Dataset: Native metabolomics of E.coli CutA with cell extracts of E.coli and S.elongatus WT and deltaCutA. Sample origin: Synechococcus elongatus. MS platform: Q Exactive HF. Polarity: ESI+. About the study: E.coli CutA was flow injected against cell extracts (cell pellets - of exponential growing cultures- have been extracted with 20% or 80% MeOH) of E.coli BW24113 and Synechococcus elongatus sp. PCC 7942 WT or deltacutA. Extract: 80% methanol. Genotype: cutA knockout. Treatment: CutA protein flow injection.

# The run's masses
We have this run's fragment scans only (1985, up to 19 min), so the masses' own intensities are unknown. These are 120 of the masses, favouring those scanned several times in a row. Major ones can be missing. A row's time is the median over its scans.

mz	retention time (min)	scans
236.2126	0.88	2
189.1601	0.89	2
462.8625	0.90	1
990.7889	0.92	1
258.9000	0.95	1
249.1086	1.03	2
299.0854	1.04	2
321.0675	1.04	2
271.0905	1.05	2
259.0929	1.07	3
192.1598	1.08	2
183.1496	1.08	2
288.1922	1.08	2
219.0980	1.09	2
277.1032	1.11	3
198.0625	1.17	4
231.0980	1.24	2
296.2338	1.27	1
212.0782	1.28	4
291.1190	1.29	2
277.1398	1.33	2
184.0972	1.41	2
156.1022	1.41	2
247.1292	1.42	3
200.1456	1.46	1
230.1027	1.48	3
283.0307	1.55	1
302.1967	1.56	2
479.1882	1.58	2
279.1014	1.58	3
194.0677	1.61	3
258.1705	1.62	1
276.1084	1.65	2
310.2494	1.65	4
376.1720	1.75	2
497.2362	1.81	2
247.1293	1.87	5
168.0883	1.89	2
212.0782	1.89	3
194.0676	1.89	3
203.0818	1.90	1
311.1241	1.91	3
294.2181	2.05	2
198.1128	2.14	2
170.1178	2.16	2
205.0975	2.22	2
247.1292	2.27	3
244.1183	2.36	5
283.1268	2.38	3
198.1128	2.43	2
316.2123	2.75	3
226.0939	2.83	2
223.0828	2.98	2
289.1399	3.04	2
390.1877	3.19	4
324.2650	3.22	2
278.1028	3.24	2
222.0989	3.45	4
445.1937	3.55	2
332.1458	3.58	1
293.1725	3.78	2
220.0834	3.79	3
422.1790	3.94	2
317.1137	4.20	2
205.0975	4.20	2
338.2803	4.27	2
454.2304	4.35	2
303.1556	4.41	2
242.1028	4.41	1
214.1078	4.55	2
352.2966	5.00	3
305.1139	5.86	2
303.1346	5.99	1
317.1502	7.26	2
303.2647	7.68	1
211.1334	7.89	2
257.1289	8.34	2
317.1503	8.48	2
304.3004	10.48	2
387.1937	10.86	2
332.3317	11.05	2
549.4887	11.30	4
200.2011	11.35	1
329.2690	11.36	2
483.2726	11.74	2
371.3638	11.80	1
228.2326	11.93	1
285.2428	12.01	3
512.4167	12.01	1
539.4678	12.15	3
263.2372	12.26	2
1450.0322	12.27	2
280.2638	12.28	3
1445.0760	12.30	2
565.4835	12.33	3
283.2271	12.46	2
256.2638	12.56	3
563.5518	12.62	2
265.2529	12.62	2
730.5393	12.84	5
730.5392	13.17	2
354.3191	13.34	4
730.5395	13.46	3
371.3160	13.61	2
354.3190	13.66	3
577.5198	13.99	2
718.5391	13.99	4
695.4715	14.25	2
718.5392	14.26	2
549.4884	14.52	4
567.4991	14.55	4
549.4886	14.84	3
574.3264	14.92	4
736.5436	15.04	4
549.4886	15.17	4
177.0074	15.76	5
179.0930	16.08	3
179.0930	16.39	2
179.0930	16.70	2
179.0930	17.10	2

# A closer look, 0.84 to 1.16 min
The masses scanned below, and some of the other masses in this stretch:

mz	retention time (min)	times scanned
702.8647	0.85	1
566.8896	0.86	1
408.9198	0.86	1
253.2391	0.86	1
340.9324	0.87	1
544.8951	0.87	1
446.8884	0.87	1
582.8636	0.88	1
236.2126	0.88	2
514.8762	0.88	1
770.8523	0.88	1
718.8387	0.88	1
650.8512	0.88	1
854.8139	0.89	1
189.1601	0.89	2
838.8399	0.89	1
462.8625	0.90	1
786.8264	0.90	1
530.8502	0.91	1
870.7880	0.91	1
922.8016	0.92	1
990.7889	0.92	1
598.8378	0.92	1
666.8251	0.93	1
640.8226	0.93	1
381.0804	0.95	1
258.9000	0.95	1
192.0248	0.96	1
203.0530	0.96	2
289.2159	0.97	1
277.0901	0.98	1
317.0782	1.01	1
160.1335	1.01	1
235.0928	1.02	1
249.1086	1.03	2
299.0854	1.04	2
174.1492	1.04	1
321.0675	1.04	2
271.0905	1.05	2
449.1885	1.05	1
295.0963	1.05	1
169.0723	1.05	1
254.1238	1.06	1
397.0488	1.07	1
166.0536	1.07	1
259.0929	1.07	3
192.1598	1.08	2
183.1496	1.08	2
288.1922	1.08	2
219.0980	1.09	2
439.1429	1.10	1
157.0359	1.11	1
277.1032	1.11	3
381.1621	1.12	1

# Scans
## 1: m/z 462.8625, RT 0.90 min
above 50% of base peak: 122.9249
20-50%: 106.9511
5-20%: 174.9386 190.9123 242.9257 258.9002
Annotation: Likely inorganic or metal-containing ion.

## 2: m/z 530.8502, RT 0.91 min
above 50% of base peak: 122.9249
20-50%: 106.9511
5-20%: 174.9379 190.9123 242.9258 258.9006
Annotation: Likely inorganic or metal-containing ion.

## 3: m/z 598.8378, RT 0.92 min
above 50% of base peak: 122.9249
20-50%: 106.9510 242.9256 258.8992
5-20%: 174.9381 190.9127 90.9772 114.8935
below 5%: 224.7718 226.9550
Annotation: Likely inorganic or metal-containing ion.

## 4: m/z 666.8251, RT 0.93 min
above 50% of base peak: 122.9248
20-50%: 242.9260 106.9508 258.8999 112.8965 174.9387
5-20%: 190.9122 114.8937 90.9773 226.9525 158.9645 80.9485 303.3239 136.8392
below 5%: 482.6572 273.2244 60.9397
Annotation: Likely inorganic or metal-containing ion.

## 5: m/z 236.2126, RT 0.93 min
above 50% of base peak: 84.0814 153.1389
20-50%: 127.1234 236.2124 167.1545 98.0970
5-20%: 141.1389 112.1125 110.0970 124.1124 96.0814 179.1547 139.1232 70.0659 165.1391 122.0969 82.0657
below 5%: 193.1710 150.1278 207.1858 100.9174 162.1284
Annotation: Ion formula C14H26N3+; adduct and structure open.
Fragment ions: m/z 236.2124 precursor; m/z 207.1858 C13H23N2+; m/z 193.1710 C12H21N2+; m/z 179.1547 C11H19N2+; m/z 167.1545 C10H19N2+; m/z 165.1391 C10H17N2+; m/z 153.1389 C9H17N2+; m/z 150.1278 C10H16N+; m/z 141.1389 C8H17N2+; m/z 139.1232 C8H15N2+; m/z 127.1234 C7H15N2+; m/z 124.1124 C8H14N+; m/z 122.0969 C8H12N+; m/z 112.1125 C7H14N+; m/z 110.0970 C7H12N+; m/z 98.0970 C6H12N+; m/z 96.0814 C6H10N+; m/z 84.0814 C5H10N+; m/z 82.0657 C5H8N+; m/z 70.0659 C4H8N+

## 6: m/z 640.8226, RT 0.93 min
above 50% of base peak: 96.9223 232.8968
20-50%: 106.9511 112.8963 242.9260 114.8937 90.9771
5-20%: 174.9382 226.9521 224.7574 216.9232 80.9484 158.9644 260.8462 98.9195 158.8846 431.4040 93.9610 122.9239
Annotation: Likely inorganic or metal-containing ion.

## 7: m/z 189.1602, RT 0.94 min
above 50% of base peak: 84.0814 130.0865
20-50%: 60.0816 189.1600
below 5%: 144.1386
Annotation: Ion formula C9H21N2O2+; adduct and structure open.
Fragment ions: m/z 189.1600 precursor; m/z 130.0865 C6H12NO2+; m/z 84.0814 C5H10N+; m/z 60.0816 C3H10N+

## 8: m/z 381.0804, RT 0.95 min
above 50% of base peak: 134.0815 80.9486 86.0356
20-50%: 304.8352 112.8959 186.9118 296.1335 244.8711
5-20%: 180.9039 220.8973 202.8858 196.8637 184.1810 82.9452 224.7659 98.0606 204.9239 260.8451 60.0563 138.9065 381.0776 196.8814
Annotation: Fragments with one fitting formula: 134.0815 C5H12NO3+, 98.0606 C5H8NO+.

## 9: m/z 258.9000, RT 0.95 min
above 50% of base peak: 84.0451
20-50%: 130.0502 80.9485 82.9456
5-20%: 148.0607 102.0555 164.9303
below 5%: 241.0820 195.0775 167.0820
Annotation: No confident match or formula.

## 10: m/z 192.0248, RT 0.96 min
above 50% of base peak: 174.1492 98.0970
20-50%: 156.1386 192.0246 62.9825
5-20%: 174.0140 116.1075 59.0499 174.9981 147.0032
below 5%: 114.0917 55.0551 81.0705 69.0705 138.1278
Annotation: Mass differences fit NH3 to 174.9981, H2O to 174.0140, C5H7NO3 to 62.9825.

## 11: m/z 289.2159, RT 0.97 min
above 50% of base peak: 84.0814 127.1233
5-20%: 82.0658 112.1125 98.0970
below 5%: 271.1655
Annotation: Fragments with one fitting formula: 127.1233 C7H15N2+, 112.1125 C7H14N+, 98.0970 C6H12N+, 84.0814 C5H10N+, 82.0658 C5H8N+. Ranked ion formulas (unconfirmed): C14H30ClN4+, score 0.10.

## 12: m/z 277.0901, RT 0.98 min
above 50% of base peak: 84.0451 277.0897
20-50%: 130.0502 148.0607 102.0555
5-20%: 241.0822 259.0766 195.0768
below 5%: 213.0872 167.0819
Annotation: Fragments with one fitting formula: 148.0607 C5H10NO4+, 130.0502 C5H8NO3+, 102.0555 C4H8NO2+, 84.0451 C4H6NO+.

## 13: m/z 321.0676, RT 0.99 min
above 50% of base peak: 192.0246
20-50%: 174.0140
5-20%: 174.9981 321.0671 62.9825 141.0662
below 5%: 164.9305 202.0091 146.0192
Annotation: Mass differences fit C5H7NO3 to 192.0246. Ranked ion formulas (unconfirmed): C12H18ClN2O4S+, score 0.23.

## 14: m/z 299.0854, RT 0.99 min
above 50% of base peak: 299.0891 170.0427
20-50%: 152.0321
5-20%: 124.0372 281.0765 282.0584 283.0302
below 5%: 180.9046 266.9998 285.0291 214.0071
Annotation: Mass differences fit NH3 to 282.0584, H2O to 281.0765, C5H7NO3 to 170.0427. Ranked ion formulas (unconfirmed): C10H16N2NaO7+, score 0.71. The first would be C10H16N2O7 as [M+Na]+. If C10H16N2NaO7+: assigned product ions: 282.0584 C10H13NNaO7+, 170.0427 C5H9NNaO4+, 152.0321 C5H7NNaO3+, 124.0372 C4H7NNaO2+.

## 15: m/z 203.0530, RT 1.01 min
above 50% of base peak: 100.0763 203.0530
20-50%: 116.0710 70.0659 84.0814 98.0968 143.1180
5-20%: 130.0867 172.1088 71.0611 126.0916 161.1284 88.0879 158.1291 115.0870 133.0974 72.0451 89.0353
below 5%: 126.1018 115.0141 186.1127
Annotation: Fragments with one fitting formula: 72.0451 C3H6NO+.

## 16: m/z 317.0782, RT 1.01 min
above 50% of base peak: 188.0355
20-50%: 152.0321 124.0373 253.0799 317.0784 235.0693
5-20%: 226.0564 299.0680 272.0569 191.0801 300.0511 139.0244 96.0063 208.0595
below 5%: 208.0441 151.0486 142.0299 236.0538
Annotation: Tentatively gamma-Glutamyl-methionine sulfoxide, C[S+]([O-])CCC(NC(=O)CCC(N)C(=O)O)C(=O)O (C10H18N2O6S, [M+Na]+).
Fragment ions: m/z 317.0784 precursor; m/z 299.0680 C10H16N2NaO5S+; m/z 272.0569 C9H15NNaO5S+; m/z 253.0799 C9H14N2NaO5+; m/z 208.0595 C8H11NNaO4+; m/z 191.0801 C8H12N2NaO2+; m/z 188.0355 C5H11NNaO3S+; m/z 152.0321 C5H7NNaO3+; m/z 151.0486 C5H8N2NaO2+; m/z 139.0244 C3H7O6+; m/z 124.0373 C4H7NNaO2+; m/z 96.0063 C2H3NNaO2+
Ranked candidates for C10H18N2O6S [M+Na]+: gamma-Glutamyl-methionine sulfoxide, C[S+]([O-])CCC(NC(=O)CCC(N)C(=O)O)C(=O)O (0.51); C[S+]([O-])CCC(NC(=O)C(N)CCC(=O)O)C(=O)O (0.04); something else (0.45)

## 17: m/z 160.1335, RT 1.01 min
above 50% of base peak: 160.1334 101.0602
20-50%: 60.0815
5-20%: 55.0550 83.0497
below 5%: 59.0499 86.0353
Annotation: Ion formula C8H18NO2+; adduct and structure open.
Fragment ions: m/z 160.1334 precursor; m/z 101.0602 C5H9O2+; m/z 83.0497 C5H7O+; m/z 60.0815 C3H10N+; m/z 59.0499 C3H7O+; m/z 55.0550 C4H7+

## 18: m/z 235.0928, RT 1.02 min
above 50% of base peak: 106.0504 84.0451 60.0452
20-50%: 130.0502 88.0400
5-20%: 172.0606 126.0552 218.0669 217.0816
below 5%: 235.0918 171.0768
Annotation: [M+H]+ of C8H14N2O6, probably NC(CCC(=O)NC(CO)C(=O)O)C(=O)O.
Fragment ions: m/z 235.0918 precursor; m/z 218.0669 C8H12NO6+; m/z 172.0606 C7H10NO4+; m/z 171.0768 C7H11N2O3+; m/z 130.0502 C5H8NO3+ (*C(=O)CCC(N)C(=O)O); m/z 126.0552 C6H8NO2+; m/z 106.0504 C3H8NO3+; m/z 88.0400 C3H6NO2+; m/z 84.0451 C4H6NO+; m/z 60.0452 C2H6NO+
Ranked candidates for C8H14N2O6 [M+H]+: NC(CCC(=O)NC(CO)C(=O)O)C(=O)O (0.77); something else (0.23)

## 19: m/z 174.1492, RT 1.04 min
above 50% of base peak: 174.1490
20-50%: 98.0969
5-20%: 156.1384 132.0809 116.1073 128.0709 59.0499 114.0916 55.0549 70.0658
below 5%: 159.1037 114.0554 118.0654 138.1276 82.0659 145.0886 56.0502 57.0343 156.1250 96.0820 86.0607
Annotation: Ion formula C9H20NO2+; adduct and structure open.
Fragment ions: m/z 174.1490 precursor; m/z 156.1384 C9H18NO+; m/z 138.1276 C9H16N+; m/z 116.1073 C6H14NO+; m/z 114.0916 C6H12NO+; m/z 98.0969 C6H12N+; m/z 96.0820 C6H10N+; m/z 86.0607 C4H8NO+; m/z 82.0659 C5H8N+; m/z 70.0658 C4H8N+; m/z 59.0499 C3H7O+; m/z 57.0343 C3H5O+; m/z 56.0502 C3H6N+; m/z 55.0549 C4H7+

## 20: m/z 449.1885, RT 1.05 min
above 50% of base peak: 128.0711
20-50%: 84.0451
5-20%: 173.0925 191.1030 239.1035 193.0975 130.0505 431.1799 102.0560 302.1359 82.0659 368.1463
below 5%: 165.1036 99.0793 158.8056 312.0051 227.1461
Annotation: Ion C17H29N4O10+, likely [M+H]+ of C17H28N4O10; structure open.
Fragment ions: m/z 431.1799 C17H27N4O9+; m/z 368.1463 C16H22N3O7+; m/z 302.1359 C12H20N3O6+; m/z 239.1035 C11H15N2O4+; m/z 193.0975 C10H13N2O2+; m/z 191.1030 C7H15N2O4+; m/z 173.0925 C7H13N2O3+; m/z 165.1036 C9H13N2O+; m/z 130.0505 C5H8NO3+; m/z 128.0711 C6H10NO2+; m/z 102.0560 C4H8NO2+; m/z 84.0451 C4H6NO+; m/z 82.0659 C5H8N+
Ranked candidates for C17H28N4O10 [M+H]+: NC(CCCC(NC(=O)CCC(NC(=O)C(N)CCC(=O)O)C(=O)O)C(=O)O)C(=O)O (in silico) (0.11); NC(CCCC(NC(=O)CCC(NC(=O)CCC(N)C(=O)O)C(=O)O)C(=O)O)C(=O)O (in silico) (0.07); something else (0.82)

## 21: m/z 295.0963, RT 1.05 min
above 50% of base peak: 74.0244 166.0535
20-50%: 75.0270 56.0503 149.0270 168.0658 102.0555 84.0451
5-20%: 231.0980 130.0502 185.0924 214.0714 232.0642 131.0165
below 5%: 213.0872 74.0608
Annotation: Appears at about the same time as scan 16, and together they fit one molecule, C10H18N2O6S, as [M+Na]+ there and [M+H]+ here. Tentatively gamma-Glutamyl-methionine sulfoxide, C[S+]([O-])CCC(NC(=O)CCC(N)C(=O)O)C(=O)O (C10H18N2O6S, [M+H]+).
Fragment ions: m/z 232.0642 C9H14NO4S+; m/z 231.0980 C9H15N2O5+; m/z 214.0714 C9H12NO5+; m/z 213.0872 C9H13N2O4+; m/z 185.0924 C8H13N2O3+; m/z 168.0658 C8H10NO3+; m/z 166.0535 C5H12NO3S+; m/z 149.0270 C5H9O3S+; m/z 131.0165 C5H7O2S+; m/z 130.0502 C5H8NO3+; m/z 102.0555 C4H8NO2+; m/z 84.0451 C4H6NO+; m/z 74.0244 C2H4NO2+; m/z 56.0503 C3H6N+
Ranked candidates for C10H18N2O6S [M+H]+: gamma-Glutamyl-methionine sulfoxide, C[S+]([O-])CCC(NC(=O)CCC(N)C(=O)O)C(=O)O (0.55); C[S+]([O-])CCC(NC(=O)C(N)CCC(=O)O)C(=O)O (0.04); something else (0.41)

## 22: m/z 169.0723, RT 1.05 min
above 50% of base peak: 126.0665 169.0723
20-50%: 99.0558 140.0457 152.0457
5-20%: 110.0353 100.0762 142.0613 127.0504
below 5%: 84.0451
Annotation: Ion formula C6H9N4O2+; adduct and structure open.
Fragment ions: m/z 169.0723 precursor; m/z 152.0457 C6H6N3O2+; m/z 142.0613 C5H8N3O2+; m/z 140.0457 C5H6N3O2+; m/z 127.0504 C5H7N2O2+; m/z 126.0665 C5H8N3O+; m/z 110.0353 C4H4N3O+; m/z 99.0558 C4H7N2O+; m/z 84.0451 C4H6NO+

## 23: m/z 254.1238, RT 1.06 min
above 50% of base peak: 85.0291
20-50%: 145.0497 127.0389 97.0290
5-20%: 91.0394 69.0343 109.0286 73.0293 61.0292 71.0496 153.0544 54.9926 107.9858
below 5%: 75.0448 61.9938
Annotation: Ion C9H20NO7+, likely [M+NH4]+ of C9H16O7; structure open.
Fragment ions: m/z 153.0544 C8H9O3+; m/z 145.0497 C6H9O4+; m/z 127.0389 C6H7O3+; m/z 109.0286 C6H5O2+; m/z 97.0290 C5H5O2+; m/z 91.0394 C3H7O3+; m/z 85.0291 C4H5O2+; m/z 75.0448 C3H7O2+; m/z 73.0293 C3H5O2+; m/z 71.0496 C4H7O+; m/z 69.0343 C4H5O+; m/z 61.0292 C2H5O2+
Ranked candidates for C9H16O7 [M+NH4]+: CC(=O)COC1OC(CO)C(O)C(O)C1O (0.14); 2-(hydroxymethyl)-6-(oxiran-2-ylmethoxy)oxane-3,4,5-triol, OCC1OC(OCC2CO2)C(O)C(O)C1O (0.08); COC1COC2C(O1)OC(CO)C(O)C2O (0.03); something else (0.75)

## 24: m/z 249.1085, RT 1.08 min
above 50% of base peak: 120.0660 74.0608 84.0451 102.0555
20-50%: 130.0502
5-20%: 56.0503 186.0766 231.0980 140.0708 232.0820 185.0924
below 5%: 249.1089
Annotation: [M+H]+ of C9H16N2O6, probably gamma-glutamylthreonine, CC(O)C(NC(=O)CCC(N)C(=O)O)C(=O)O. Class: Carboxylic acids and derivatives.
Fragment ions: m/z 249.1089 precursor; m/z 232.0820 C9H14NO6+; m/z 231.0980 C9H15N2O5+; m/z 186.0766 C8H12NO4+; m/z 185.0924 C8H13N2O3+; m/z 140.0708 C7H10NO2+; m/z 130.0502 C5H8NO3+ (*C(=O)CCC(N)C(=O)O); m/z 120.0660 C4H10NO3+ (*NC(C(=O)O)C(C)O); m/z 102.0555 C4H8NO2+ (*CCC(N)C(=O)O); m/z 84.0451 C4H6NO+; m/z 74.0608 C3H8NO+; m/z 56.0503 C3H6N+
Ranked candidates for C9H16N2O6 [M+H]+: gamma-glutamylthreonine, CC(O)C(NC(=O)CCC(N)C(=O)O)C(=O)O (0.77); something else (0.23)

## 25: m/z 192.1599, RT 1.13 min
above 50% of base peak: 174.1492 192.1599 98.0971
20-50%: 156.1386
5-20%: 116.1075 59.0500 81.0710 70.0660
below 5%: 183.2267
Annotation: Neutral formula C9H21NO3 ([M+H]+); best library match Triisopropanolamine, SMILES CC(O)CN(CC(C)O)CC(C)O.
Fragment ions: m/z 192.1599 precursor; m/z 174.1492 C9H20NO2+; m/z 156.1386 C9H18NO+; m/z 116.1075 C6H14NO+; m/z 98.0971 C6H12N+; m/z 81.0710 C6H9+; m/z 59.0500 C3H7O+

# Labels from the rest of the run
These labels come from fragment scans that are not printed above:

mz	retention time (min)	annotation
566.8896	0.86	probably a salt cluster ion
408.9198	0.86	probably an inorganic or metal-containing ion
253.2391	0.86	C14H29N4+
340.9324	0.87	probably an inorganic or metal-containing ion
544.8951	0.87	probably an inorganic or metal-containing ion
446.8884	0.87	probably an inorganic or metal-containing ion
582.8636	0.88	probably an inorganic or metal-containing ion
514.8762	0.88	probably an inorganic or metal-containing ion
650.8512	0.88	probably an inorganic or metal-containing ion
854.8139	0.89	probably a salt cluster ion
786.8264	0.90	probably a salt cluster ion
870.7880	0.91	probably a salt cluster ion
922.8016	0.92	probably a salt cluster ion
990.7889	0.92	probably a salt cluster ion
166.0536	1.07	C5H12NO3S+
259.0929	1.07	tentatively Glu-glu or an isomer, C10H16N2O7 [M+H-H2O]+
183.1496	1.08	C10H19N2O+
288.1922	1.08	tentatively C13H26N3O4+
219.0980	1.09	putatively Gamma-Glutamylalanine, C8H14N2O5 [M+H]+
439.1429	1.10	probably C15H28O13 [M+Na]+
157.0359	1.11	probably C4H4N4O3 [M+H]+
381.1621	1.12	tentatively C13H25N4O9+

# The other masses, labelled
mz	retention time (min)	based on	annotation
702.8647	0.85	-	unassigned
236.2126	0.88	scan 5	C14H26N3+
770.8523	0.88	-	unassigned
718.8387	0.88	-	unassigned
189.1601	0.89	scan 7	C9H21N2O2+
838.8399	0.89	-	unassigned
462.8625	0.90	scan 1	probably an inorganic or metal-containing ion
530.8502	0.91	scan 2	probably an inorganic or metal-containing ion
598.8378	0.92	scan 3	probably an inorganic or metal-containing ion
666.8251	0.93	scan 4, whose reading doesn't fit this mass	unassigned
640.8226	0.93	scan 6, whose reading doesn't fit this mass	unassigned
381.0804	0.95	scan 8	unassigned
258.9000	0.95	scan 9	unassigned
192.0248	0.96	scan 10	unassigned
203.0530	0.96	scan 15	unassigned
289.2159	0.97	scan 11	unassigned
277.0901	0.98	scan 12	unassigned
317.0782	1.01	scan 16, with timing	probably [M+Na]+ of the molecule that gives 295.0963 (tentatively gamma-Glutamyl-methionine sulfoxide)
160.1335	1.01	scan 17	C8H18NO2+
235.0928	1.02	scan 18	likely NC(CCC(=O)NC(CO)C(=O)O)C(=O)O, C8H14N2O6 [M+H]+
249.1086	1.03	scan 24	likely gamma-glutamylthreonine, C9H16N2O6 [M+H]+
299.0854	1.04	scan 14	unassigned
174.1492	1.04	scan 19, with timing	probably [M+H-H2O]+ of the molecule that gives 192.1598 (putatively Triisopropanolamine), usually a lab contaminant
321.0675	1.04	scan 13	unassigned
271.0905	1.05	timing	probably [M+Na]+ of the molecule that gives 249.1086 (likely gamma-glutamylthreonine)
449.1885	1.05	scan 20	probably C17H28N4O10 [M+H]+
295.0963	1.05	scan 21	tentatively gamma-Glutamyl-methionine sulfoxide, C10H18N2O6S [M+H]+
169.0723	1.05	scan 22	C6H9N4O2+
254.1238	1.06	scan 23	probably C9H16O7 [M+NH4]+
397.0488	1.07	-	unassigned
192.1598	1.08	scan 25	putatively Triisopropanolamine, C9H21NO3 [M+H]+, usually a lab contaminant
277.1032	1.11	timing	probably [M+H]+ of the molecule that gives 259.0929 (tentatively Glu-glu or an isomer)

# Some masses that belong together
- At 1.03 min, 2 masses probably come from one molecule, likely gamma-glutamylthreonine (C9H16N2O6): 249.1086 [M+H]+ and 271.0905 [M+Na]+.
- At 1.05 min, 2 masses probably come from one molecule, tentatively gamma-Glutamyl-methionine sulfoxide (C10H18N2O6S): 295.0963 [M+H]+ and 317.0782 [M+Na]+.
- At 1.07 min, 2 masses probably come from one molecule, tentatively Glu-glu or an isomer (C10H16N2O7): 259.0929 [M+H-H2O]+ and 277.1032 [M+H]+.
- At 1.08 min, 2 masses probably come from one molecule, putatively Triisopropanolamine (C9H21NO3), usually a lab contaminant: 192.1598 [M+H]+ and 174.1492 [M+H-H2O]+.